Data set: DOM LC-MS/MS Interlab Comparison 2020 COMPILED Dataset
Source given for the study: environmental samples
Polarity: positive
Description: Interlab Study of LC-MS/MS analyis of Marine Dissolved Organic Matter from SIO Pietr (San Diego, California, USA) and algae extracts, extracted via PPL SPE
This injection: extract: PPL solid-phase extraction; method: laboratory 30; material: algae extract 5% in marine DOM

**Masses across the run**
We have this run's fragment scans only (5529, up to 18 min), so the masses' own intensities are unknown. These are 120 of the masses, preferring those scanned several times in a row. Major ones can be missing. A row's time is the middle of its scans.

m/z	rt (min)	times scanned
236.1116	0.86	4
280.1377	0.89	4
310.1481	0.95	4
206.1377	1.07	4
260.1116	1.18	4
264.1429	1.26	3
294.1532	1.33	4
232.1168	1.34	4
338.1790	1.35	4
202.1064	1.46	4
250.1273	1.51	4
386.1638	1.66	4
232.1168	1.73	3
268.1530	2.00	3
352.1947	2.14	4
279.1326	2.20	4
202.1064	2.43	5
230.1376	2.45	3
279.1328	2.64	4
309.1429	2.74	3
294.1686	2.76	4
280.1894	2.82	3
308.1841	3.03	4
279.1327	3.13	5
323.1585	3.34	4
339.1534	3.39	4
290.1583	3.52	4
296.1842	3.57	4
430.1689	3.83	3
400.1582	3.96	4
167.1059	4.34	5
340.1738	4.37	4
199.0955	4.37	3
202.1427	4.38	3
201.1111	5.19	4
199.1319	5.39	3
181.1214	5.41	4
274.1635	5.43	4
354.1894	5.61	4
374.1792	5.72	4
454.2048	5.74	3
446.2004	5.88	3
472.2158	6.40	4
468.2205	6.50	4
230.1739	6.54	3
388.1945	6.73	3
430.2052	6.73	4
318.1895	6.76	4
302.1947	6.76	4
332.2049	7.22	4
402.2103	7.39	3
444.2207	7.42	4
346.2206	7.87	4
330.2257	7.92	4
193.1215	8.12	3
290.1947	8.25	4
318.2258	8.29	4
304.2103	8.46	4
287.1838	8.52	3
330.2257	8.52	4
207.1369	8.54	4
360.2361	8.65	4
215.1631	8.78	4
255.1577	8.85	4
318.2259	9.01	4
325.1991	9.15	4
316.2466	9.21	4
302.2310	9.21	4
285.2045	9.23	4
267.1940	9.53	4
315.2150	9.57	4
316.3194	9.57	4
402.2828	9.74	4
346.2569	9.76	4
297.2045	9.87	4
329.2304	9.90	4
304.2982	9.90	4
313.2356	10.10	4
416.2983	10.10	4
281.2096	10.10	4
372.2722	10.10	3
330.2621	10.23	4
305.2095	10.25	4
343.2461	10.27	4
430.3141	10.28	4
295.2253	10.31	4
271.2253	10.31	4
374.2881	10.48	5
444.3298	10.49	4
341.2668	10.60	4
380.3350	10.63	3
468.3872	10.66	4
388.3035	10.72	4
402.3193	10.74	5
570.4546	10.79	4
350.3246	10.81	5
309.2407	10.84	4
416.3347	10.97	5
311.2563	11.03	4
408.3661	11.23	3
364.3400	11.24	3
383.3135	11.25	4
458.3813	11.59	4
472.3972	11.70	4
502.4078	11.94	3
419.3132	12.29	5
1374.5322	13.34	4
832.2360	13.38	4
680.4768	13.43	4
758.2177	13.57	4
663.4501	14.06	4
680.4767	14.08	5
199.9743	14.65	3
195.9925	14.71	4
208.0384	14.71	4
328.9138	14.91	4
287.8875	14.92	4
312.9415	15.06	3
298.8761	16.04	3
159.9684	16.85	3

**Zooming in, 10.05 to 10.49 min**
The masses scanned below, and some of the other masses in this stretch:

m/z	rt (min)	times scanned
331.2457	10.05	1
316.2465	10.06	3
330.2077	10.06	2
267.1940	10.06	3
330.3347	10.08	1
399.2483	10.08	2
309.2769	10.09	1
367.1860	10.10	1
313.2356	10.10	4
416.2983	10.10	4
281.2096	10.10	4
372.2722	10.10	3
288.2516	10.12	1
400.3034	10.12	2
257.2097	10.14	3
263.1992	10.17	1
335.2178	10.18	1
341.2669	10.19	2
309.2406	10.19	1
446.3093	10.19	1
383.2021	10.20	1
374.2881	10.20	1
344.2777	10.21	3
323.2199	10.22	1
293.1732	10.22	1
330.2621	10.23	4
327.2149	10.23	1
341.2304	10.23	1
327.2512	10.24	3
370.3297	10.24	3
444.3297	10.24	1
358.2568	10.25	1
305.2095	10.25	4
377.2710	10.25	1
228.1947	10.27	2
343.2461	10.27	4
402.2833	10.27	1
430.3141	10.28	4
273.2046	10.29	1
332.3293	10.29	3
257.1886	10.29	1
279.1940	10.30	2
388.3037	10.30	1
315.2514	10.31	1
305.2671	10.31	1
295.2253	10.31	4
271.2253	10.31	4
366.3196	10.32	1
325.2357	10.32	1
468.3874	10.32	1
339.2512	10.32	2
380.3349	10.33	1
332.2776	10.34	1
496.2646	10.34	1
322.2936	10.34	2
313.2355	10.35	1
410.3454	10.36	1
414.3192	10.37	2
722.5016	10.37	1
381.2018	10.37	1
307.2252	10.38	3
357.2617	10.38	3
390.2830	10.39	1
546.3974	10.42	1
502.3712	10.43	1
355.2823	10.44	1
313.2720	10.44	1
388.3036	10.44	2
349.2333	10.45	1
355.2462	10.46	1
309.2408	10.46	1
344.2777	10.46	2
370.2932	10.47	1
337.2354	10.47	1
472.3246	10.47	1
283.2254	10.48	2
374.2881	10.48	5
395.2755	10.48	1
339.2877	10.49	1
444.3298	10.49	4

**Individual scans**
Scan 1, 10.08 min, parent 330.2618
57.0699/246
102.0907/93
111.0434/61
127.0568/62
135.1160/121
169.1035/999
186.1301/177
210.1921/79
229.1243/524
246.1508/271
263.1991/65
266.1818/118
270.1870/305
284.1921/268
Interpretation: Ion formula probably C18H36NO4+. Much of the strong signal is not assigned to this ion.

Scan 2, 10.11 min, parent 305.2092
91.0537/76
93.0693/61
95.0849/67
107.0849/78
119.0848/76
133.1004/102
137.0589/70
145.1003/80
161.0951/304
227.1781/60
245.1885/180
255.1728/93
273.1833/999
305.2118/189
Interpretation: Ion formula C19H29O3+; adduct and structure open. Confidence 1.00.
Fragment ions:
m/z 91.0537 C7H7+
m/z 93.0693 C7H9+
m/z 95.0849 C7H11+
m/z 107.0849 C8H11+
m/z 119.0848 C9H11+
m/z 133.1004 C10H13+
m/z 137.0589 C8H9O2+
m/z 145.1003 C11H13+
m/z 161.0951 C11H13O+
m/z 227.1781 C17H23+ (C2H6O3 lost)
m/z 245.1885 C17H25O+ (C2H4O2 lost)
m/z 255.1728 C18H23O+
m/z 273.1833 C18H25O2+ (CH4O lost)
m/z 305.2118 C19H29O3+ precursor

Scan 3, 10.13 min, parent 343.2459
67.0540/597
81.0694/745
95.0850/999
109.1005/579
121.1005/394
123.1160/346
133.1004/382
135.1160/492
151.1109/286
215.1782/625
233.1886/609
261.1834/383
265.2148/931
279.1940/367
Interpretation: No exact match. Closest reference: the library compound, O=C(O)CCCCCCCCCCC(=O)CCCCC(=O)O ([M+H]+ 315.2166), shifted by +28.0313 (+C2H4). Ion C19H35O5+, neutral C19H34O5. The formula is firmer than the structure.
Fragment ions:
m/z 67.0540 C5H7+
m/z 81.0694 C6H9+
m/z 95.0850 C7H11+
m/z 109.1005 C8H13+
m/z 121.1005 C9H13+
m/z 123.1160 C9H15+
m/z 133.1004 C10H13+
m/z 135.1160 C10H15+
m/z 151.1109 C10H15O+
m/z 215.1782 C16H23+
m/z 233.1886 C16H25O+
m/z 261.1834 C17H25O2+
m/z 279.1940 C17H27O3+

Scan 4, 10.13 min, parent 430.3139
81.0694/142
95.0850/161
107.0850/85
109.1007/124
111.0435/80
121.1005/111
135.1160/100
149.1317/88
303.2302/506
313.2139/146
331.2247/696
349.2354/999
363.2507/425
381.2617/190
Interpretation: C23H44NO6+; most likely C23H40O6 as [M+NH4]+. No structure assigned. Confidence 0.99.
Fragment ions:
m/z 81.0694 C6H9+
m/z 95.0850 C7H11+
m/z 107.0850 C8H11+
m/z 109.1007 C8H13+
m/z 111.0435 C6H7O2+
m/z 121.1005 C9H13+
m/z 135.1160 C10H15+
m/z 149.1317 C11H17+
m/z 303.2302 C20H31O2+
m/z 313.2139 C21H29O2+
m/z 331.2247 C21H31O3+
m/z 349.2354 C21H33O4+
m/z 363.2507 C22H35O4+
m/z 381.2617 C22H37O5+

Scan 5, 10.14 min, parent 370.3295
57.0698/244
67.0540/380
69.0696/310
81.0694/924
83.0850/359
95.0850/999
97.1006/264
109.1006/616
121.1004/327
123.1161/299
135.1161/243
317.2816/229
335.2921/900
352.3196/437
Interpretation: C22H44NO3+; most likely C22H43NO3 as [M+H]+. No structure assigned. Confidence 0.80.
Fragment ions:
m/z 57.0698 C4H9+
m/z 67.0540 C5H7+
m/z 69.0696 C5H9+
m/z 81.0694 C6H9+
m/z 83.0850 C6H11+
m/z 95.0850 C7H11+
m/z 97.1006 C7H13+
m/z 109.1006 C8H13+
m/z 121.1004 C9H13+
m/z 123.1161 C9H15+
m/z 135.1161 C10H15+
m/z 317.2816 C22H37O+ (2 H2O + NH3 lost)
m/z 335.2921 C22H39O2+ (H2O + NH3 lost)
m/z 352.3196 C22H42NO2+ (H2O lost)

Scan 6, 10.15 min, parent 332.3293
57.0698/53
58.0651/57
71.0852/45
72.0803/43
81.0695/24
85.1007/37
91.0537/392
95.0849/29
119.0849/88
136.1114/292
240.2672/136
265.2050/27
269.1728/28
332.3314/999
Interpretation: Candidate ion formulas, none certain: C23H42N+, score 0.87. Assuming C23H42N+: assigned product ions: 240.2672 C16H34N+, 136.1114 C9H14N+, 119.0849 C9H11+, 95.0849 C7H11+, 91.0537 C7H7+, 85.1007 C6H13+, 81.0695 C6H9+, 72.0803 C4H10N+, 71.0852 C5H11+, 58.0651 C3H8N+, 57.0698 C4H9+.

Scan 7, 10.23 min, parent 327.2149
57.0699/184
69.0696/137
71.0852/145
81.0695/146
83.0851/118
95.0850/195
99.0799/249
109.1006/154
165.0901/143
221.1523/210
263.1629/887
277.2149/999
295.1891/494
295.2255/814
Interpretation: C18H31O5+; most likely C18H30O5 as [M+H]+. No structure assigned. Confidence 0.90.
Fragment ions:
m/z 57.0699 C4H9+
m/z 69.0696 C5H9+
m/z 71.0852 C5H11+
m/z 81.0695 C6H9+
m/z 83.0851 C6H11+
m/z 95.0850 C7H11+
m/z 99.0799 C6H11O+
m/z 109.1006 C8H13+
m/z 165.0901 C10H13O2+
m/z 221.1523 C14H21O2+
m/z 263.1629 C16H23O3+
m/z 295.1891 C17H27O4+ (CH4O lost)

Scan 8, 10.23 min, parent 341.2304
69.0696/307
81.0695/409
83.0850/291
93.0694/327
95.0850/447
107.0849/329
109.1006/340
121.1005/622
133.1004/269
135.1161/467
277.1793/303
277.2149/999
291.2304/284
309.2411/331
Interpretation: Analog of Nephromopsic acid (CCCCCCCCCCCCCC1OC(=O)C(C)C1C(=O)O); mass difference +13.9793, +O -H2. Ion C19H33O5+, neutral C19H32O5. Treat the relationship as a lead only.
Fragment ions:
m/z 69.0696 C5H9+
m/z 81.0695 C6H9+
m/z 83.0850 C6H11+
m/z 93.0694 C7H9+
m/z 95.0850 C7H11+
m/z 107.0849 C8H11+
m/z 109.1006 C8H13+
m/z 121.1005 C9H13+
m/z 133.1004 C10H13+
m/z 135.1161 C10H15+
m/z 277.2149 C18H29O2+ (CH2O2 + H2O lost)

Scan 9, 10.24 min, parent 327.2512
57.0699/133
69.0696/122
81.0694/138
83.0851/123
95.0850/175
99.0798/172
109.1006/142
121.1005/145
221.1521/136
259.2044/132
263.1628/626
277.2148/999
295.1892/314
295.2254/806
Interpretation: C19H35O4+; most likely C19H34O4 as [M+H]+. No structure assigned. Confidence 0.87.
Fragment ions:
m/z 57.0699 C4H9+
m/z 69.0696 C5H9+
m/z 81.0694 C6H9+
m/z 83.0851 C6H11+
m/z 95.0850 C7H11+
m/z 99.0798 C6H11O+
m/z 109.1006 C8H13+
m/z 121.1005 C9H13+
m/z 259.2044 C18H27O+
m/z 277.2148 C18H29O2+
m/z 295.2254 C18H31O3+ (CH4O lost)

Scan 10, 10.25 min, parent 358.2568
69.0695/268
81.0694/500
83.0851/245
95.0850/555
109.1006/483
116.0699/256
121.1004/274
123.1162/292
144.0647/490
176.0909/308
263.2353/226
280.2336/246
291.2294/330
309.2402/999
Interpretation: Ion formula probably C19H36NO5+. Another ion of the same compound would help confirm this. Confidence 0.66.
Fragment ions:
m/z 69.0695 C5H9+
m/z 81.0694 C6H9+
m/z 83.0851 C6H11+
m/z 95.0850 C7H11+
m/z 109.1006 C8H13+
m/z 121.1004 C9H13+
m/z 123.1162 C9H15+
m/z 176.0909 C7H14NO4+
m/z 263.2353 C18H31O+ (CH5NO4 lost)

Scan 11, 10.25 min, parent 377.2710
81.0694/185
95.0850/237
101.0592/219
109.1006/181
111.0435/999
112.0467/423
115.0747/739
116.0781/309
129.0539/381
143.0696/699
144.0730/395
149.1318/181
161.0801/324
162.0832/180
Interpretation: By mass alone: 161.0801 C7H13O4+, 149.1318 C11H17+, 143.0696 C7H11O3+, 129.0539 C6H9O3+, 115.0747 C6H11O2+, 111.0435 C6H7O2+, 109.1006 C8H13+, 101.0592 C5H9O2+, 95.0850 C7H11+, 81.0694 C6H9+. Candidate ion formulas, none certain: C20H41O4S+, score 0.09.

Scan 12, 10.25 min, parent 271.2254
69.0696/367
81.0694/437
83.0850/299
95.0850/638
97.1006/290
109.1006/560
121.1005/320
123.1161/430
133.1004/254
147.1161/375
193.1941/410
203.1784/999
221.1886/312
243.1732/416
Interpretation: C16H31O3+; most likely C16H30O3 as [M+H]+. No structure assigned. Confidence 0.93. Likely class: Fatty Acyls.
Fragment ions:
m/z 69.0696 C5H9+
m/z 81.0694 C6H9+
m/z 83.0850 C6H11+
m/z 95.0850 C7H11+
m/z 97.1006 C7H13+
m/z 109.1006 C8H13+
m/z 121.1005 C9H13+
m/z 123.1161 C9H15+
m/z 133.1004 C10H13+
m/z 147.1161 C11H15+
m/z 193.1941 C14H25+ (C2H6O3 lost)
m/z 203.1784 C15H23+
m/z 221.1886 C15H25O+

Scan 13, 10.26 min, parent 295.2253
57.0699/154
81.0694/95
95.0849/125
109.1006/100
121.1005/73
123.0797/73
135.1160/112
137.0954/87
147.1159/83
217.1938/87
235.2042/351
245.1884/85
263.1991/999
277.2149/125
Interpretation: Ion formula C18H31O3+; adduct and structure open. Confidence 1.00.
Fragment ions:
m/z 57.0699 C4H9+
m/z 81.0694 C6H9+
m/z 95.0849 C7H11+
m/z 109.1006 C8H13+
m/z 121.1005 C9H13+
m/z 123.0797 C8H11O+
m/z 135.1160 C10H15+
m/z 137.0954 C9H13O+
m/z 147.1159 C11H15+
m/z 217.1938 C16H25+ (C2H6O3 lost)
m/z 235.2042 C16H27O+ (C2H4O2 lost)
m/z 245.1884 C17H25O+
m/z 263.1991 C17H27O2+ (CH4O lost)
m/z 277.2149 C18H29O2+ (H2O lost)

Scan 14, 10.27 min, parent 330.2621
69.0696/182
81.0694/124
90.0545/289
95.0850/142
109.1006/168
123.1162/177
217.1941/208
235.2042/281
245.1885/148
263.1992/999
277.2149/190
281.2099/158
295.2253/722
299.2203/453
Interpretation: Ion formula C18H36NO4+; adduct and structure open. Confidence 1.00.
Fragment ions:
m/z 69.0696 C5H9+
m/z 81.0694 C6H9+
m/z 90.0545 C3H8NO2+
m/z 95.0850 C7H11+
m/z 109.1006 C8H13+
m/z 123.1162 C9H15+
m/z 217.1941 C16H25+
m/z 235.2042 C16H27O+
m/z 245.1885 C17H25O+
m/z 263.1992 C17H27O2+
m/z 277.2149 C18H29O2+ (2 H2O + NH3 lost)
m/z 281.2099 C17H29O3+
m/z 295.2253 C18H31O3+ (H2O + NH3 lost)
m/z 299.2203 C17H31O4+ (CH5N lost)

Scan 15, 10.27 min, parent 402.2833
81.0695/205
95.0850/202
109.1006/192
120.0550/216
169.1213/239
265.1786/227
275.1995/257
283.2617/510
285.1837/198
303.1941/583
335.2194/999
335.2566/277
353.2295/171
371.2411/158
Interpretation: C21H40NO6+; most likely C21H36O6 as [M+NH4]+. No structure assigned. Confidence 0.97.
Fragment ions:
m/z 81.0695 C6H9+
m/z 95.0850 C7H11+
m/z 109.1006 C8H13+
m/z 169.1213 C10H17O2+
m/z 275.1995 C18H27O2+
m/z 283.2617 C18H35O2+
m/z 285.1837 C19H25O2+
m/z 303.1941 C19H27O3+
m/z 335.2194 C20H31O4+
m/z 353.2295 C20H33O5+
m/z 371.2411 C20H35O6+ (CH5N lost)

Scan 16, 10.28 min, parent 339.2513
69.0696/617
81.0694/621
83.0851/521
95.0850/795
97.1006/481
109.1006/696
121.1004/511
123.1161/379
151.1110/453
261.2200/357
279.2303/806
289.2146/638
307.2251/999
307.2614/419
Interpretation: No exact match. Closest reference: FA 18:1;O methyl ester ([M+H-H2O]+ 295.2632), shifted by +43.9898 (+CO2). Ion formula C20H35O4+. The scaffold is a hypothesis.
Fragment ions:
m/z 69.0696 C5H9+
m/z 81.0694 C6H9+
m/z 83.0851 C6H11+
m/z 95.0850 C7H11+
m/z 97.1006 C7H13+
m/z 109.1006 C8H13+
m/z 121.1004 C9H13+
m/z 123.1161 C9H15+
m/z 151.1110 C10H15O+
m/z 289.2146 C19H29O2+
m/z 307.2251 C19H31O3+ (CH4O lost)

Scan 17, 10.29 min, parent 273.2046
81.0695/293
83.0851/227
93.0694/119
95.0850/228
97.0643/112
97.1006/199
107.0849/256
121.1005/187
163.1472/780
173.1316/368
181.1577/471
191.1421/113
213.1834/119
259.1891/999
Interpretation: C15H29O4+; most likely C15H28O4 as [M+H]+. No structure assigned. Confidence 0.99. Likely class: Fatty Acyls.
Fragment ions:
m/z 81.0695 C6H9+
m/z 83.0851 C6H11+
m/z 93.0694 C7H9+
m/z 95.0850 C7H11+
m/z 97.0643 C6H9O+
m/z 97.1006 C7H13+
m/z 107.0849 C8H11+
m/z 121.1005 C9H13+
m/z 163.1472 C12H19+
m/z 173.1316 C13H17+
m/z 181.1577 C12H21O+ (C3H8O3 lost)
m/z 191.1421 C13H19O+
m/z 213.1834 C13H25O2+ (C2H4O2 lost)
m/z 259.1891 C14H27O4+ (CH2 lost)
Chance of each structure for C15H28O4 [M+H]+:
Dimethyl brassylate, COC(=O)CCCCCCCCCCCC(=O)OC (0.15)
something else (0.85)

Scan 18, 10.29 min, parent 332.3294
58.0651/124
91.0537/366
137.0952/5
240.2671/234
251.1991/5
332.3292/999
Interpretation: Ion formula C23H42N+; adduct and structure open. Confidence 1.00. Likely class: Benzene and substituted derivatives.
Fragment ions:
m/z 58.0651 C3H8N+
m/z 91.0537 C7H7+
m/z 240.2671 C16H34N+ (C7H8 lost)
m/z 332.3292 C23H42N+ precursor

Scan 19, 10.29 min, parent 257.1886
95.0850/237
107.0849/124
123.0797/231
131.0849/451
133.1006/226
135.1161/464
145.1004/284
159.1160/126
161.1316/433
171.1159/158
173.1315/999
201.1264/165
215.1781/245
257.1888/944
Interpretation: Ion formula C18H25O+; adduct and structure open. Confidence 1.00.
Fragment ions:
m/z 95.0850 C7H11+
m/z 107.0849 C8H11+
m/z 123.0797 C8H11O+
m/z 131.0849 C10H11+
m/z 133.1006 C10H13+
m/z 135.1161 C10H15+
m/z 145.1004 C11H13+
m/z 159.1160 C12H15+ (C6H10O lost)
m/z 161.1316 C12H17+ (C6H8O lost)
m/z 171.1159 C13H15+ (C5H10O lost)
m/z 173.1315 C13H17+ (C5H8O lost)
m/z 201.1264 C14H17O+ (C4H8 lost)
m/z 215.1781 C16H23+ (C2H2O lost)
m/z 257.1888 C18H25O+ precursor

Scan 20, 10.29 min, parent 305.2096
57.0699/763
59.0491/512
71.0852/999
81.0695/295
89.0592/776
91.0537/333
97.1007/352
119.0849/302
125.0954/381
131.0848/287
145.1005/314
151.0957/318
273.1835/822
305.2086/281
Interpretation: Ion formula C19H29O3+; adduct and structure open. Confidence 1.00.
Fragment ions:
m/z 57.0699 C4H9+
m/z 59.0491 C3H7O+
m/z 71.0852 C5H11+
m/z 81.0695 C6H9+
m/z 91.0537 C7H7+
m/z 97.1007 C7H13+
m/z 119.0849 C9H11+
m/z 125.0954 C8H13O+
m/z 131.0848 C10H11+
m/z 145.1005 C11H13+
m/z 273.1835 C18H25O2+ (CH4O lost)
m/z 305.2086 C19H29O3+ precursor

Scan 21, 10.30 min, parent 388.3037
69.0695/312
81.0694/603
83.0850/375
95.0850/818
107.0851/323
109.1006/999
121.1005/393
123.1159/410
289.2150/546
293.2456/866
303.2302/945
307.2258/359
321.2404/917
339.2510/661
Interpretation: Ion formula C21H42NO5+; adduct and structure open. Confidence 1.00.
Fragment ions:
m/z 69.0695 C5H9+
m/z 81.0694 C6H9+
m/z 83.0850 C6H11+
m/z 95.0850 C7H11+
m/z 107.0851 C8H11+
m/z 109.1006 C8H13+
m/z 121.1005 C9H13+
m/z 123.1159 C9H15+
m/z 289.2150 C19H29O2+
m/z 293.2456 C19H33O2+
m/z 303.2302 C20H31O2+
m/z 307.2258 C19H31O3+
m/z 321.2404 C20H33O3+
m/z 339.2510 C20H35O4+

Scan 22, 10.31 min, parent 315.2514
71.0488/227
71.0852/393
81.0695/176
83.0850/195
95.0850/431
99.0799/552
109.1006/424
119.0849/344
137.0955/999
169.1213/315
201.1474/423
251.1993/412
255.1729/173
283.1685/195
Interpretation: C18H35O4+; most likely C18H34O4 as [M+H]+. No structure assigned. Confidence 0.97.
Fragment ions:
m/z 71.0488 C4H7O+
m/z 71.0852 C5H11+
m/z 81.0695 C6H9+
m/z 83.0850 C6H11+
m/z 95.0850 C7H11+
m/z 99.0799 C6H11O+
m/z 109.1006 C8H13+
m/z 119.0849 C9H11+
m/z 137.0955 C9H13O+
m/z 169.1213 C10H17O2+
m/z 201.1474 C11H21O3+
m/z 251.1993 C16H27O2+

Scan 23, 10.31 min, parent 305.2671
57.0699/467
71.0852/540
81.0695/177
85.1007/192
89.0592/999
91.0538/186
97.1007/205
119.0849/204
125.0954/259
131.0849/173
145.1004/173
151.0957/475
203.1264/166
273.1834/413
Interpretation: Tentatively 2-[2-(2-undecoxyethoxy)ethoxy]ethanol, CCCCCCCCCCCOCCOCCOCCO or a related isomer (C17H36O4, [M+H]+). Confidence 0.58. Likely class: Organooxygen compounds.
Fragment ions:
m/z 57.0699 C4H9+
m/z 71.0852 C5H11+
m/z 81.0695 C6H9+
m/z 85.1007 C6H13+
m/z 91.0538 C7H7+
m/z 97.1007 C7H13+
m/z 119.0849 C9H11+
m/z 125.0954 C8H13O+
m/z 151.0957 C6H15O4+

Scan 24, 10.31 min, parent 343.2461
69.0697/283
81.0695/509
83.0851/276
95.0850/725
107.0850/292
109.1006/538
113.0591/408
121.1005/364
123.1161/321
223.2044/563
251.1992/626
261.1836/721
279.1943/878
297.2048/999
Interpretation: C19H35O5+; most likely C19H34O5 as [M+H]+. No structure assigned. Confidence 0.92. Likely class: Fatty Acyls.
Fragment ions:
m/z 69.0697 C5H9+
m/z 81.0695 C6H9+
m/z 83.0851 C6H11+
m/z 95.0850 C7H11+
m/z 107.0850 C8H11+
m/z 109.1006 C8H13+
m/z 113.0591 C6H9O2+
m/z 121.1005 C9H13+
m/z 123.1161 C9H15+
m/z 223.2044 C15H27O+
m/z 251.1992 C16H27O2+ (C3H8O3 lost)
m/z 261.1836 C17H25O2+
m/z 279.1943 C17H27O3+
m/z 297.2048 C17H29O4+ (C2H6O lost)

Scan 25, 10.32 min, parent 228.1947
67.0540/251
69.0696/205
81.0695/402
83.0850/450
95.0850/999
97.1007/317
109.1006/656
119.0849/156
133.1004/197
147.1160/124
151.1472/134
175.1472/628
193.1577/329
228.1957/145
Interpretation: Ion formula C13H26NO2+; adduct and structure open. Confidence 1.00. Likely class: Fatty Acyls.
Fragment ions:
m/z 67.0540 C5H7+
m/z 69.0696 C5H9+
m/z 81.0695 C6H9+
m/z 83.0850 C6H11+
m/z 95.0850 C7H11+
m/z 97.1007 C7H13+
m/z 109.1006 C8H13+
m/z 119.0849 C9H11+
m/z 133.1004 C10H13+
m/z 147.1160 C11H15+
m/z 151.1472 C11H19+ (C2H7NO2 lost)
m/z 175.1472 C13H19+ (2 H2O + NH3 lost)
m/z 193.1577 C13H21O+ (H2O + NH3 lost)
m/z 228.1957 C13H26NO2+ precursor

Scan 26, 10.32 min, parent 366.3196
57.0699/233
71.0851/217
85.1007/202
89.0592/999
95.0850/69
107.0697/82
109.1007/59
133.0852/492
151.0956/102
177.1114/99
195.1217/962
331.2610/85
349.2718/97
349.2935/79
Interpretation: C19H44NO5+; most likely C19H40O5 as [M+NH4]+. No structure assigned. Confidence 0.96. Likely class: Organooxygen compounds.
Fragment ions:
m/z 57.0699 C4H9+
m/z 71.0851 C5H11+
m/z 85.1007 C6H13+
m/z 95.0850 C7H11+
m/z 107.0697 C4H11O3+
m/z 109.1007 C8H13+
m/z 151.0956 C6H15O4+
m/z 195.1217 C8H19O5+
m/z 349.2935 C19H41O5+ (NH3 lost)
Chance of each structure for C19H40O5 [M+NH4]+:
2-[2-[2-(2-undecoxyethoxy)ethoxy]ethoxy]ethanol, CCCCCCCCCCCOCCOCCOCCOCCO (0.50)
2-[2-[2-[2-(9-methyldecoxy)ethoxy]ethoxy]ethoxy]ethanol, CC(C)CCCCCCCCOCCOCCOCCOCCO (0.04)
something else (0.46)

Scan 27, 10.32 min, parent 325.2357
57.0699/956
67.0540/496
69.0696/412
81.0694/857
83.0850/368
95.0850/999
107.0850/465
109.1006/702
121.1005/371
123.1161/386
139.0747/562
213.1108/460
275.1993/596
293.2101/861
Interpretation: Ion formula C19H33O4+; adduct and structure open. Confidence 1.00.
Fragment ions:
m/z 57.0699 C4H9+
m/z 67.0540 C5H7+
m/z 69.0696 C5H9+
m/z 81.0694 C6H9+
m/z 83.0850 C6H11+
m/z 95.0850 C7H11+
m/z 107.0850 C8H11+
m/z 109.1006 C8H13+
m/z 121.1005 C9H13+
m/z 123.1161 C9H15+
m/z 139.0747 C8H11O2+
m/z 213.1108 C11H17O4+
m/z 275.1993 C18H27O2+
m/z 293.2101 C18H29O3+ (CH4O lost)

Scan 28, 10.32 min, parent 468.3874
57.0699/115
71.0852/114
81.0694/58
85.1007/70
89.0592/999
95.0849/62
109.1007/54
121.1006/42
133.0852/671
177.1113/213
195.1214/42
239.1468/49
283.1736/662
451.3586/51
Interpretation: C24H54NO7+; most likely C24H50O7 as [M+NH4]+. No structure assigned. Confidence 0.81. Likely class: Organooxygen compounds.
Fragment ions:
m/z 57.0699 C4H9+
m/z 71.0852 C5H11+
m/z 81.0694 C6H9+
m/z 85.1007 C6H13+
m/z 95.0849 C7H11+
m/z 109.1007 C8H13+
m/z 121.1006 C9H13+
m/z 195.1214 C8H19O5+
m/z 239.1468 C10H23O6+
m/z 283.1736 C12H27O7+
Chance of each structure for C24H50O7 [M+NH4]+:
Hexaethylene glycol monododecyl ether, CCCCCCCCCCCCOCCOCCOCCOCCOCCOCCO (0.38)
CCCCCCCCCCC(C)OCCOCCOCCOCCOCCOCCO (in silico) (0.05)
something else (0.57)

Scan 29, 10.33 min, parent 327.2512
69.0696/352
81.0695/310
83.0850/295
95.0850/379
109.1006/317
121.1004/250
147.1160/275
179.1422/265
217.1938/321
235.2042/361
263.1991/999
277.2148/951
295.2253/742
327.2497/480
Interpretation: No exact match. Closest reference: FA 18:1;O methyl ester ([M+H-H2O]+ 295.2632), shifted by +31.9898 (+O2). That gives C19H35O4+. The link is tentative.
Fragment ions:
m/z 69.0696 C5H9+
m/z 81.0695 C6H9+
m/z 83.0850 C6H11+
m/z 95.0850 C7H11+
m/z 109.1006 C8H13+
m/z 121.1004 C9H13+
m/z 147.1160 C11H15+
m/z 179.1422 C12H19O+
m/z 277.2148 C18H29O2+
m/z 295.2253 C18H31O3+ (CH4O lost)
m/z 327.2497 C19H35O4+ precursor

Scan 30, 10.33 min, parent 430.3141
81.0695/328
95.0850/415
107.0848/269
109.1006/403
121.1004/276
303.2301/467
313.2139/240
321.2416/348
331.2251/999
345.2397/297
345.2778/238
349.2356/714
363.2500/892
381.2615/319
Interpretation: Candidate ion formulas, none certain: C23H44NO6+, score 0.88. Assuming C23H44NO6+: assigned product ions: 381.2615 C22H37O5+, 363.2500 C22H35O4+, 349.2356 C21H33O4+, 345.2397 C22H33O3+, 331.2251 C21H31O3+, 321.2416 C20H33O3+, 313.2139 C21H29O2+, 303.2301 C20H31O2+, 121.1004 C9H13+, 109.1006 C8H13+, 107.0848 C8H11+, 95.0850 C7H11+, 81.0695 C6H9+.

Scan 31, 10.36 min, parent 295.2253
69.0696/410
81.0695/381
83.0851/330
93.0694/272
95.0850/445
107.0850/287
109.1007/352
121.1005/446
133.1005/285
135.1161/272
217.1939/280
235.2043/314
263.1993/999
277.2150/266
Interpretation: Ion formula C18H31O3+; adduct and structure open. Confidence 1.00.
Fragment ions:
m/z 69.0696 C5H9+
m/z 81.0695 C6H9+
m/z 83.0851 C6H11+
m/z 93.0694 C7H9+
m/z 95.0850 C7H11+
m/z 107.0850 C8H11+
m/z 109.1007 C8H13+
m/z 121.1005 C9H13+
m/z 133.1005 C10H13+
m/z 135.1161 C10H15+
m/z 217.1939 C16H25+ (C2H6O3 lost)
m/z 235.2043 C16H27O+ (C2H4O2 lost)
m/z 263.1993 C17H27O2+ (CH4O lost)
m/z 277.2150 C18H29O2+ (H2O lost)

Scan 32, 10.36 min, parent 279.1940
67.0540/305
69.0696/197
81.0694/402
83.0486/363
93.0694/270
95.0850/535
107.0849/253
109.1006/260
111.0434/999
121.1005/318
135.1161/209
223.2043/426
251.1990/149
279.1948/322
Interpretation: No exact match. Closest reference: FA 18:4 ([M+H]+ 277.2162), shifted by +1.9793 (+O -CH2). Ion C17H27O3+, neutral C17H26O3. The formula is firmer than the structure.
Fragment ions:
m/z 67.0540 C5H7+
m/z 69.0696 C5H9+
m/z 81.0694 C6H9+
m/z 83.0486 C5H7O+
m/z 93.0694 C7H9+
m/z 95.0850 C7H11+
m/z 107.0849 C8H11+
m/z 109.1006 C8H13+
m/z 111.0434 C6H7O2+
m/z 121.1005 C9H13+
m/z 135.1161 C10H15+
m/z 279.1948 C17H27O3+ precursor

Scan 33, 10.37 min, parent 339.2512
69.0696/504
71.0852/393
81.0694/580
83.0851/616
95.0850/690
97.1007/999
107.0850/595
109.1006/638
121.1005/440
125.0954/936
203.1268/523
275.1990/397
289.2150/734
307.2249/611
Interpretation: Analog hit: FA 18:2;O | [M+H]+ | delta +42.0106 | +C2H2O. Likely C20H34O4, observed as [M+H]+. The link is tentative.
Fragment ions:
m/z 69.0696 C5H9+
m/z 71.0852 C5H11+
m/z 81.0694 C6H9+
m/z 83.0851 C6H11+
m/z 95.0850 C7H11+
m/z 97.1007 C7H13+
m/z 107.0850 C8H11+
m/z 109.1006 C8H13+
m/z 121.1005 C9H13+
m/z 125.0954 C8H13O+

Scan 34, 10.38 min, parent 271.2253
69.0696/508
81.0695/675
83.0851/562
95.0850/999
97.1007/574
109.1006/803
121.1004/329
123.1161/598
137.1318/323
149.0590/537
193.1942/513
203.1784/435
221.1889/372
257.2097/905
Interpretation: Ion formula C16H31O3+; adduct and structure open. Confidence 1.00. Likely class: Fatty Acyls.
Fragment ions:
m/z 69.0696 C5H9+
m/z 81.0695 C6H9+
m/z 83.0851 C6H11+
m/z 95.0850 C7H11+
m/z 97.1007 C7H13+
m/z 109.1006 C8H13+
m/z 121.1004 C9H13+
m/z 123.1161 C9H15+
m/z 137.1318 C10H17+
m/z 193.1942 C14H25+ (C2H6O3 lost)
m/z 203.1784 C15H23+
m/z 221.1889 C15H25O+
m/z 257.2097 C15H29O3+ (CH2 lost)

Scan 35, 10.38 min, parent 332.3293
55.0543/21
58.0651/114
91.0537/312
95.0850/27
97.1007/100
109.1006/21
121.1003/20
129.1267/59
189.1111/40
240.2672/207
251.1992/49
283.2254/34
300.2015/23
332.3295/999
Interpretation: Likely Benzyl-dimethyl-tetradecylammonium, CCCCCCCCCCCCCC[N+](C)(C)Cc1ccccc1 or a close isomer (C23H42N, [M]+). Confidence 0.80.
Fragment ions:
m/z 55.0543 C4H7+
m/z 58.0651 C3H8N+
m/z 91.0537 C7H7+
m/z 95.0850 C7H11+
m/z 97.1007 C7H13+
m/z 109.1006 C8H13+
m/z 121.1003 C9H13+
m/z 240.2672 C16H34N+ (C7H8 lost)
m/z 332.3295 C23H42N+ precursor

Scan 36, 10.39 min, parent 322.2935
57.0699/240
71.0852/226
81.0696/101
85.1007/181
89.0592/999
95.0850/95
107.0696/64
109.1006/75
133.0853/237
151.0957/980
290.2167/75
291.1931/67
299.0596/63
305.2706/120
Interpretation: Comes out with scan 23, and the two masses fit one molecule, C17H36O4, as [M+H]+ there and [M+NH4]+ here. Likely 2-[2-(2-undecoxyethoxy)ethoxy]ethanol, CCCCCCCCCCCOCCOCCOCCO or a close isomer (C17H36O4, [M+NH4]+). Confidence 0.70. Likely class: Organooxygen compounds.
Fragment ions:
m/z 57.0699 C4H9+
m/z 71.0852 C5H11+
m/z 81.0696 C6H9+
m/z 85.1007 C6H13+
m/z 95.0850 C7H11+
m/z 107.0696 C4H11O3+
m/z 109.1006 C8H13+
m/z 151.0957 C6H15O4+

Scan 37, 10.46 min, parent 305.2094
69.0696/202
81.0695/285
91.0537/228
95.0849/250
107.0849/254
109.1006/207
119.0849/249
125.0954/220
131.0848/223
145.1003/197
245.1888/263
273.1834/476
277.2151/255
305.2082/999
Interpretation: Ion formula C19H29O3+; adduct and structure open. Confidence 1.00.
Fragment ions:
m/z 69.0696 C5H9+
m/z 81.0695 C6H9+
m/z 91.0537 C7H7+
m/z 95.0849 C7H11+
m/z 107.0849 C8H11+
m/z 109.1006 C8H13+
m/z 119.0849 C9H11+
m/z 125.0954 C8H13O+
m/z 131.0848 C10H11+
m/z 145.1003 C11H13+
m/z 245.1888 C17H25O+ (C2H4O2 lost)
m/z 273.1834 C18H25O2+ (CH4O lost)
m/z 277.2151 C18H29O2+ (CO lost)
m/z 305.2082 C19H29O3+ precursor

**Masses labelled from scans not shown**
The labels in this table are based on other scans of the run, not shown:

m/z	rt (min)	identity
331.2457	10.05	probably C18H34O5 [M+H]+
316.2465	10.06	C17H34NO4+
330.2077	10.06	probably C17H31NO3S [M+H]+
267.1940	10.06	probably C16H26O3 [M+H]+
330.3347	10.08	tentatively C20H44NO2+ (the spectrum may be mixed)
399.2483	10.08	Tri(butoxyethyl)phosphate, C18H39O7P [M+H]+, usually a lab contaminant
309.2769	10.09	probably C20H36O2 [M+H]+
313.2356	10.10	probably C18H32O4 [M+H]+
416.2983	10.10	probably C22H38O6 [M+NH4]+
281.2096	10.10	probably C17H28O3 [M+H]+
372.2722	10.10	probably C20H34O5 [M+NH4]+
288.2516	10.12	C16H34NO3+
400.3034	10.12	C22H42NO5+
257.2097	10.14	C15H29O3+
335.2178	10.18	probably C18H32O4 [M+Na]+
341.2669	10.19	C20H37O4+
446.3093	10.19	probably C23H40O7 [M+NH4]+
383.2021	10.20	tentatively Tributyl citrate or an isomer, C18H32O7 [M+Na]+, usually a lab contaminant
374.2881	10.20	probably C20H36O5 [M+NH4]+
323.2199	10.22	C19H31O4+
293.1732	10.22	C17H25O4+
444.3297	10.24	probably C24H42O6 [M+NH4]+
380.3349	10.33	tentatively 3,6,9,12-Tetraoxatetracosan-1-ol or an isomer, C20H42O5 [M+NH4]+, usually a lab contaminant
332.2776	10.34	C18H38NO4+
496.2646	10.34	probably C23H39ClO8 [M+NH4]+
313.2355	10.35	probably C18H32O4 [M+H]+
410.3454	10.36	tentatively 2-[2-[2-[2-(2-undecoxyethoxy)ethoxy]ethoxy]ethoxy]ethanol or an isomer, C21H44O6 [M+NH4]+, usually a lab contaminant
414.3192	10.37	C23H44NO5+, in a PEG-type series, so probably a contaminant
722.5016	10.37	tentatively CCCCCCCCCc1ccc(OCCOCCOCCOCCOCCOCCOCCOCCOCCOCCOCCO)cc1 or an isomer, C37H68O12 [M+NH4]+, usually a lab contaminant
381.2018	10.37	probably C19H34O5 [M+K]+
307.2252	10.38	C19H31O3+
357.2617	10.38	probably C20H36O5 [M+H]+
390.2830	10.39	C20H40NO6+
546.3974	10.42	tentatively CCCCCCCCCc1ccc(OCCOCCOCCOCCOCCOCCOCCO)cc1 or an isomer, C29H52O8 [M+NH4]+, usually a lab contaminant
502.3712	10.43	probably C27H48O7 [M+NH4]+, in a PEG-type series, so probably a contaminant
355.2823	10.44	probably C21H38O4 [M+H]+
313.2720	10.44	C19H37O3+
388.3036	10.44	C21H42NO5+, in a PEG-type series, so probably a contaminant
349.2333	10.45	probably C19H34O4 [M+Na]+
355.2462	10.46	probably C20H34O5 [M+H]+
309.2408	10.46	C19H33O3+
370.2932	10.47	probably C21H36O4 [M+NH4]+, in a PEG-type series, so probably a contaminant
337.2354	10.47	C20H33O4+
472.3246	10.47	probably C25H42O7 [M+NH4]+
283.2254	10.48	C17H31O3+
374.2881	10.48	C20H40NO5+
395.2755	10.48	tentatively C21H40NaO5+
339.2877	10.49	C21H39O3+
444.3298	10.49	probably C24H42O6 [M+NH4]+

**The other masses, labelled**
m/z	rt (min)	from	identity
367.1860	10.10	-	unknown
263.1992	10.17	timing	probably [M+H-H2O]+ of the molecule that gives 281.2096 (C17H28O3)
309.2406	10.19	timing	probably [M+H-H2O]+ of the molecule that gives 327.2512 (C19H34O4)
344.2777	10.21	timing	probably [M+NH4]+ of the molecule that gives 327.2512 (C19H34O4)
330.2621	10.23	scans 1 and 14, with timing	probably [M+NH4]+ of the molecule that gives 335.2178 (C18H32O4)
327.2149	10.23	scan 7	probably C18H30O5 [M+H]+
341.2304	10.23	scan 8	C19H33O5+
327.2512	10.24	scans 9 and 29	probably C19H34O4 [M+H]+
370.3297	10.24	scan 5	probably C22H43NO3 [M+H]+
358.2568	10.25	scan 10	tentatively C19H36NO5+
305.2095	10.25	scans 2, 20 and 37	C19H29O3+
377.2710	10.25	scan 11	unknown
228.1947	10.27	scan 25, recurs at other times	C13H26NO2+ (perhaps background, or a peak's tail)
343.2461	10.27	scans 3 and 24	probably C19H34O5 [M+H]+
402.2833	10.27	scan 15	probably C21H36O6 [M+NH4]+
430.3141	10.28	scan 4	probably C23H40O6 [M+NH4]+
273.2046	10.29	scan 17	probably C15H28O4 [M+H]+
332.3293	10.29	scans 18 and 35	likely Benzyl-dimethyl-tetradecylammonium or an isomer, C23H42N [M]+, usually a lab contaminant
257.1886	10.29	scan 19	C18H25O+
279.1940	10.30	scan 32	probably C17H26O3 [M+H]+
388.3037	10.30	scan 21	C21H42NO5+, in a PEG-type series, so probably a contaminant
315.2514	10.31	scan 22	probably C18H34O4 [M+H]+
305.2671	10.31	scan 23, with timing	probably [M+H]+ of the molecule that gives 322.2936 (likely 2-[2-(2-undecoxyethoxy)ethoxy]ethanol or an isomer), usually a lab contaminant
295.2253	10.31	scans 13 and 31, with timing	probably [M+H-H2O]+ of the molecule that gives 313.2355 (C18H32O4)
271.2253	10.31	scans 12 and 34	probably C16H30O3 [M+H]+
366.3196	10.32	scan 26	probably C19H40O5 [M+NH4]+
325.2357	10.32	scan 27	C19H33O4+
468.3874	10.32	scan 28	probably C24H50O7 [M+NH4]+
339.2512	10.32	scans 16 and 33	probably C20H34O4 [M+H]+
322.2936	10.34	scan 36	likely 2-[2-(2-undecoxyethoxy)ethoxy]ethanol or an isomer, C17H36O4 [M+NH4]+, usually a lab contaminant
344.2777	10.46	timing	probably [M+NH4]+ of the molecule that gives 349.2333 (C19H34O4)

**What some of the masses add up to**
- At 10.10 min, 2 masses probably come from one molecule, C17H28O3: 281.2096 [M+H]+ and 263.1992 [M+H-H2O]+.
- At 10.18 min, 2 masses probably come from one molecule, C18H32O4: 335.2178 [M+Na]+ and 330.2621 [M+NH4]+.
- At 10.24 min, 3 masses probably come from one molecule, C19H34O4: 327.2512 [M+H]+, 344.2777 [M+NH4]+ and 309.2406 [M+H-H2O]+.
- At 10.34 min, 2 masses probably come from one molecule, likely 2-[2-(2-undecoxyethoxy)ethoxy]ethanol or an isomer (C17H36O4), usually a lab contaminant: 322.2936 [M+NH4]+ and 305.2671 [M+H]+.
- At 10.35 min, 2 masses probably come from one molecule, C18H32O4: 313.2355 [M+H]+ and 295.2253 [M+H-H2O]+.
- At 10.45 min, 2 masses probably come from one molecule, C19H34O4: 349.2333 [M+Na]+ and 344.2777 [M+NH4]+.